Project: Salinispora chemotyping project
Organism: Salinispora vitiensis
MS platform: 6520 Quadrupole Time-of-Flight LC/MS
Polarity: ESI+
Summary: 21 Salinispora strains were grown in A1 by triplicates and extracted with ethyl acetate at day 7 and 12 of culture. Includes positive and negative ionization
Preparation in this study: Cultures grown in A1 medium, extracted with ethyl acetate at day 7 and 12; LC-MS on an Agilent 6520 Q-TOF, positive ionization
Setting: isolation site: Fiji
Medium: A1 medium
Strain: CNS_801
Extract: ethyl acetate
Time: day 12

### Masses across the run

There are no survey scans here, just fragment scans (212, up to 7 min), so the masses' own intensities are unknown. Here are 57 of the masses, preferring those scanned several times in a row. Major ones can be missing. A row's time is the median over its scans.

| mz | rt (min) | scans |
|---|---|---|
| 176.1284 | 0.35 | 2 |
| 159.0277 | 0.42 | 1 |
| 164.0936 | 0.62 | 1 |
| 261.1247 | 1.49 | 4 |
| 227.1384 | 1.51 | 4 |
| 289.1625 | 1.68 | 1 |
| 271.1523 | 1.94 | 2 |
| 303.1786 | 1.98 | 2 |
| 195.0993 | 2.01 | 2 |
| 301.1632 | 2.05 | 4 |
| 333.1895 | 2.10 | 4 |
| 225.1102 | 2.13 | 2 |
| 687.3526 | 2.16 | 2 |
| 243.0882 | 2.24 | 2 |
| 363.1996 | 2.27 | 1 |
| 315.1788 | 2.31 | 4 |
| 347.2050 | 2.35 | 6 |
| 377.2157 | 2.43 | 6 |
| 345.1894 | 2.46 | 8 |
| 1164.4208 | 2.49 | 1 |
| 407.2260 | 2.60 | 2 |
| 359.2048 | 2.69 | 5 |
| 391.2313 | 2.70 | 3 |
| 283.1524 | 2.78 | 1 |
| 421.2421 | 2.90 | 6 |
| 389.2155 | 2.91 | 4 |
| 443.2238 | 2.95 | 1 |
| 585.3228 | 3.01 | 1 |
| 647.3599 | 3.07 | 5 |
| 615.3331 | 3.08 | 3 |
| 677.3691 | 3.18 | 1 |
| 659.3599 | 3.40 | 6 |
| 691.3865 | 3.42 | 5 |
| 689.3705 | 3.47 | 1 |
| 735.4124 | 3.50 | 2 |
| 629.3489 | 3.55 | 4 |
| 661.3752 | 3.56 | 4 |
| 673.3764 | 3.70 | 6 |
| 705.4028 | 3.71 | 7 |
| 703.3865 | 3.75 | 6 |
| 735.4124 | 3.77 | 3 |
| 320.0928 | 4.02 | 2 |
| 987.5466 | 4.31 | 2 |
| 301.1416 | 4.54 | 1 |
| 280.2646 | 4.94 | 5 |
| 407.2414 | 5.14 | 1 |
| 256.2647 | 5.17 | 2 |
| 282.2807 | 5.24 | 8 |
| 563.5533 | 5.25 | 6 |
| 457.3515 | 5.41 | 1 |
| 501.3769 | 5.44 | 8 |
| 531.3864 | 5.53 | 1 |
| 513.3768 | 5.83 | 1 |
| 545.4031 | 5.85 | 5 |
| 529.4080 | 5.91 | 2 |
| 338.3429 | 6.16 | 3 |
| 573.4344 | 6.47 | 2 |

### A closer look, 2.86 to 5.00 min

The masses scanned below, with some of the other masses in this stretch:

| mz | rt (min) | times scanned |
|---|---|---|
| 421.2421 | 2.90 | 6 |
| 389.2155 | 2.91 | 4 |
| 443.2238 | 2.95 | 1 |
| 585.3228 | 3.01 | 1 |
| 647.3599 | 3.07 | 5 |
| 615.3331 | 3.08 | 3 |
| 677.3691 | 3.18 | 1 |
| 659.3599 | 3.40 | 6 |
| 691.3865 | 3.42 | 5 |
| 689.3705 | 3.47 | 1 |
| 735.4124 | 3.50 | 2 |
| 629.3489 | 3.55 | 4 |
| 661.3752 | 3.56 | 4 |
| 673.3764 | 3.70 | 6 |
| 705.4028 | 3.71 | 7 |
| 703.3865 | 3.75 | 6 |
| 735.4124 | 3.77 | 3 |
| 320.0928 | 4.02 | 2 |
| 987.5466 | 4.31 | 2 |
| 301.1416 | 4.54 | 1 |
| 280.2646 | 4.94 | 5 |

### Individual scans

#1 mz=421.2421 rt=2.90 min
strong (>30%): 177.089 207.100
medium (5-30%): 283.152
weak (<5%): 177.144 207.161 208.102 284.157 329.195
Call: Likely COCOCN(COC)c1nc(N(COC)COC)nc(N(COC)COC)n1 (C16H32N6O7, [M+H]+). Class: Organonitrogen compounds.
Peak assignments: 177.089 C7H9N6+
Ranked candidates for C16H32N6O7 [M+H]+: COCOCN(COC)c1nc(N(COC)COC)nc(N(COC)COC)n1 75%; none of these 25%

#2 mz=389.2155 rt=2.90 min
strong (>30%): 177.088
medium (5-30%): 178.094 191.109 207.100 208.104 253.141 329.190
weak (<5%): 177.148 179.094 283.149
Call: Likely formula C15H28N6O6 ([M+H]+, ion C15H29N6O6+).
Peak assignments: 177.088 C7H9N6+; 329.190 C13H25N6O4+
Ranked candidates for C15H28N6O6 [M+H]+: COCN(COC)c1nc(N(COC)COC)nc(N2COC(C)OC2)n1 10%; COCN(COC)c1nc(N(COC)COC)nc(N(COC)C(C)=O)n1 (in silico) 3%; none of these 87%

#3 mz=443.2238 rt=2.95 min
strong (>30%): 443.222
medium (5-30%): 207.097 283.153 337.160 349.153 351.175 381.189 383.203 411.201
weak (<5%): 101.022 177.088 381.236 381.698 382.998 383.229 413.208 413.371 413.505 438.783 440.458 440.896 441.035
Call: Appears at about the same time as scan 1, and together they fit one molecule, C16H32N6O7, as [M+H]+ there and [M+Na]+ here. The ion is then C16H32N6NaO7+.
Peak assignments: 101.022 C4H5O3+; 443.222 precursor

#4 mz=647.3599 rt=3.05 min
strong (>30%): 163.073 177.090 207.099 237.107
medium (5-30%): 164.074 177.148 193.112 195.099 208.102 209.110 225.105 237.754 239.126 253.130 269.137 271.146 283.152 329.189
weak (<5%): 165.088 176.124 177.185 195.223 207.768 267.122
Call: Ion formula probably C24H47N12O9+.
Peak assignments: 163.073 C6H7N6+; 177.090 C11H13O2+; 177.148 C9H21O3+; 237.107 C8H17N2O6+
Ranked candidates for C24H46N12O9 [M+H]+: COCN(COC)c1nc(NCOCNc2nc(N(COC)COC)nc(N(COC)COC)n2)nc(N(COC)COC)n1 33%; none of these 67%

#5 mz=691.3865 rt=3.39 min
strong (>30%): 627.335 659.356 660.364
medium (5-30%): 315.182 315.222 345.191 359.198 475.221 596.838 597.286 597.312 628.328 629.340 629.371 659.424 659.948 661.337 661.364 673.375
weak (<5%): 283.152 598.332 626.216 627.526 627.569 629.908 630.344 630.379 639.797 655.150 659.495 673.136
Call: Ion formula probably C42H51N4O5+.
Peak assignments: 345.191 C18H25N4O3+; 475.221 C28H31N2O5+; 597.312 C40H41N2O3+; 627.335 C40H43N4O3+; 629.340 C41H45N2O4+; 659.356 C41H47N4O4+; 660.364 C41H48N4O4+•; 661.337 C40H45N4O5+; 673.375 C42H49N4O4+
Ranked candidates for C42H50N4O5 [M+H]+: CCC12CC3CC4(CN5CCC67C(=C(C(=O)OC)CC8(CCOC48)C56)Nc4ccccc47)CN4c5ccccc5C5(CCN(CC(O)C1O)C25)C34 21%; C=Cc1c2[nH]c(c1C)C=C1NC(=C3c4[nH]c(c(C)c4C(=O)C3C(=O)OC)C=c3[nH]c(c(C)c3CC)=C2)C(CCC(=O)OCC=C(C)CCC)C1C 6%; none of these 73%

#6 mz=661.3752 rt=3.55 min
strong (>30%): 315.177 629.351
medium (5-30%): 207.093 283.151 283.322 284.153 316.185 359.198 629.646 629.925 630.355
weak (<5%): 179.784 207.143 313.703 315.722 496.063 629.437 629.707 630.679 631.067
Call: Ion formula probably C40H53O8+. A better scan would help confirm this.

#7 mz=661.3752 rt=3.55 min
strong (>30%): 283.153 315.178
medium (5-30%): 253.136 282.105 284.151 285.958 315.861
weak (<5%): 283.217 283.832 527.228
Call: Ion formula probably C40H53O8+. A better scan would help confirm this.
Peak assignments: 283.153 C15H23O5+; 315.178 C16H27O6+

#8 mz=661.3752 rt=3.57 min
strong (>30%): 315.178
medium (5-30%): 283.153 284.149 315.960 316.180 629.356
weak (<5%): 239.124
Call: Ion formula probably C40H53O8+. A better scan would help confirm this.
Peak assignments: 283.153 C15H23O5+; 315.178 C16H27O6+

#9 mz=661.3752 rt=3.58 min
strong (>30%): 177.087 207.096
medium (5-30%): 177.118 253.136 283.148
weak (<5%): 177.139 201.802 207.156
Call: Ion formula probably C40H53O8+. A better scan would help confirm this. Some main peaks are unassigned, so the spectrum may be mixed.

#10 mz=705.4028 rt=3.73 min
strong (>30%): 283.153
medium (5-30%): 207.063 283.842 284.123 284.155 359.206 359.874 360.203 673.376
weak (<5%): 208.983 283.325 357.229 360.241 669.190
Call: Precursor loses CH4O to 673.376. Candidate ion formulas, none certain: C33H62NaO14+, score 0.09. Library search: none.

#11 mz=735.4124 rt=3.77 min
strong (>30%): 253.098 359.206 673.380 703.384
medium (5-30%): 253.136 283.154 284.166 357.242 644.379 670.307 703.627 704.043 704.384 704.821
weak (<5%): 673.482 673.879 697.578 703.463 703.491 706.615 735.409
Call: Precursor loses CH4O to 703.384. Candidate ion formulas, none certain: C36H64O13P+, score 0.09. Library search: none.

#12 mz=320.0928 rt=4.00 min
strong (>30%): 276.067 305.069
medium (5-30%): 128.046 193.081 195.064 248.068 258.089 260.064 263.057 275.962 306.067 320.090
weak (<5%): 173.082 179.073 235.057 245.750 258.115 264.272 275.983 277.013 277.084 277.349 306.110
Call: Ion formula C19H14NO4+; adduct and structure open.
Peak assignments: 258.089 C18H12NO+; 276.067 C17H10NO3+; 305.069 C18H11NO4+•; 320.090 precursor

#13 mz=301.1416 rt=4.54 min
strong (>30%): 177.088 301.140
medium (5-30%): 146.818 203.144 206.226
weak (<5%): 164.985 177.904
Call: Ion formula probably C16H22NaO4+.
Peak assignments: 177.088 C9H14NaO2+; 301.140 precursor
Ranked candidates for C16H22O4 [M+Na]+: [(E)-3-(3,4-dimethoxyphenyl)prop-2-enyl] 3-methylbutanoate, COc1ccc(C=CCOC(=O)CC(C)C)cc1OC 12%; none of these 88%

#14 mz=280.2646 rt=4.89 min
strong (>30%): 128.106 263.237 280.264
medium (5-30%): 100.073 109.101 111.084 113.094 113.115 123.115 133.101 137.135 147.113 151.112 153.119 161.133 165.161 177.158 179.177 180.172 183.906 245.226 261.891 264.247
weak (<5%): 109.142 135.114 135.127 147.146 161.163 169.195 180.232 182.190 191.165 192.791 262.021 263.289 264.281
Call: Likely formula C18H33NO ([M+H]+, ion C18H34NO+).

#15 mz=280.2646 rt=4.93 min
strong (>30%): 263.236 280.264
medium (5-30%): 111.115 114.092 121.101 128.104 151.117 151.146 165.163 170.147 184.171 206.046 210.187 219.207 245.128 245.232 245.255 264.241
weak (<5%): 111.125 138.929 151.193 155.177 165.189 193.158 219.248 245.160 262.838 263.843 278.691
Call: Tentatively the lipid FA 18:2 amide (C18H33NO, [M+H]+).
Peak assignments: 114.092 C6H12NO+; 121.101 C9H13+; 165.163 C12H21+; 184.171 C11H22NO+; 263.236 C18H31O+; 280.264 precursor

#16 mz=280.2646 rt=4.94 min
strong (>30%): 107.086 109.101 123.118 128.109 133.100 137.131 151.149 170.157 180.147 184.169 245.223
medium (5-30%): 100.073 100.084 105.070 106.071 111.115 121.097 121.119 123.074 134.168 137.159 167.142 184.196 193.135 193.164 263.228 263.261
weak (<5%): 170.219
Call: Likely formula C18H33NO ([M+H]+, ion C18H34NO+).

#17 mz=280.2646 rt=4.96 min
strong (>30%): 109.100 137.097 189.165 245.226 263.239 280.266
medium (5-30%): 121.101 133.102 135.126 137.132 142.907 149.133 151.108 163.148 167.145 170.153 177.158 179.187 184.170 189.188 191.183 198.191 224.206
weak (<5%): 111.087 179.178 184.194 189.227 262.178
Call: Precursor loses H2O + NH3 to 245.226. Fragments with one fitting formula: 163.148 C12H19+, 149.133 C11H17+, 137.132 C10H17+, 137.097 C9H13O+, 121.101 C9H13+. No formula scored well. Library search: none.

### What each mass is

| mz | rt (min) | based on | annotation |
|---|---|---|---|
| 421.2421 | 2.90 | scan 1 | likely COCOCN(COC)c1nc(N(COC)COC)nc(N(COC)COC)n1, C16H32N6O7 [M+H]+, usually a lab contaminant |
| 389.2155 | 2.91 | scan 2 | probably C15H28N6O6 [M+H]+ |
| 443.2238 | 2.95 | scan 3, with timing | probably [M+Na]+ of the molecule that gives 421.2421 (likely COCOCN(COC)c1nc(N(COC)COC)nc(N(COC)COC)n1), usually a lab contaminant |
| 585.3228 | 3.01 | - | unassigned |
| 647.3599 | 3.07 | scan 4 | tentatively C24H47N12O9+ |
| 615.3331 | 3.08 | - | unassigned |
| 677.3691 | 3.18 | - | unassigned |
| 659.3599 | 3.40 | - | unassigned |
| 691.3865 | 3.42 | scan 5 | tentatively C42H51N4O5+ |
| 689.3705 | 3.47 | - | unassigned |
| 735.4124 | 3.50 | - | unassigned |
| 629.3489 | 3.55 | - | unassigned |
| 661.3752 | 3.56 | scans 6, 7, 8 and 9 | tentatively C40H53O8+ |
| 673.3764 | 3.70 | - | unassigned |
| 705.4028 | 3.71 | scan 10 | unassigned |
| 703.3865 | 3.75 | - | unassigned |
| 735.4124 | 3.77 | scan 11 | unassigned |
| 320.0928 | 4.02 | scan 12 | C19H14NO4+ |
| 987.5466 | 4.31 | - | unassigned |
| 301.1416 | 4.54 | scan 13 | tentatively C16H22NaO4+ |
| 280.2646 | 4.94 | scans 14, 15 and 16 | tentatively FA 18:2 amide, C18H33NO [M+H]+ |

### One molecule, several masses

- At 2.90 min, 2 masses probably come from one molecule, likely COCOCN(COC)c1nc(N(COC)COC)nc(N(COC)COC)n1 (C16H32N6O7), usually a lab contaminant: 421.2421 [M+H]+ and 443.2238 [M+Na]+.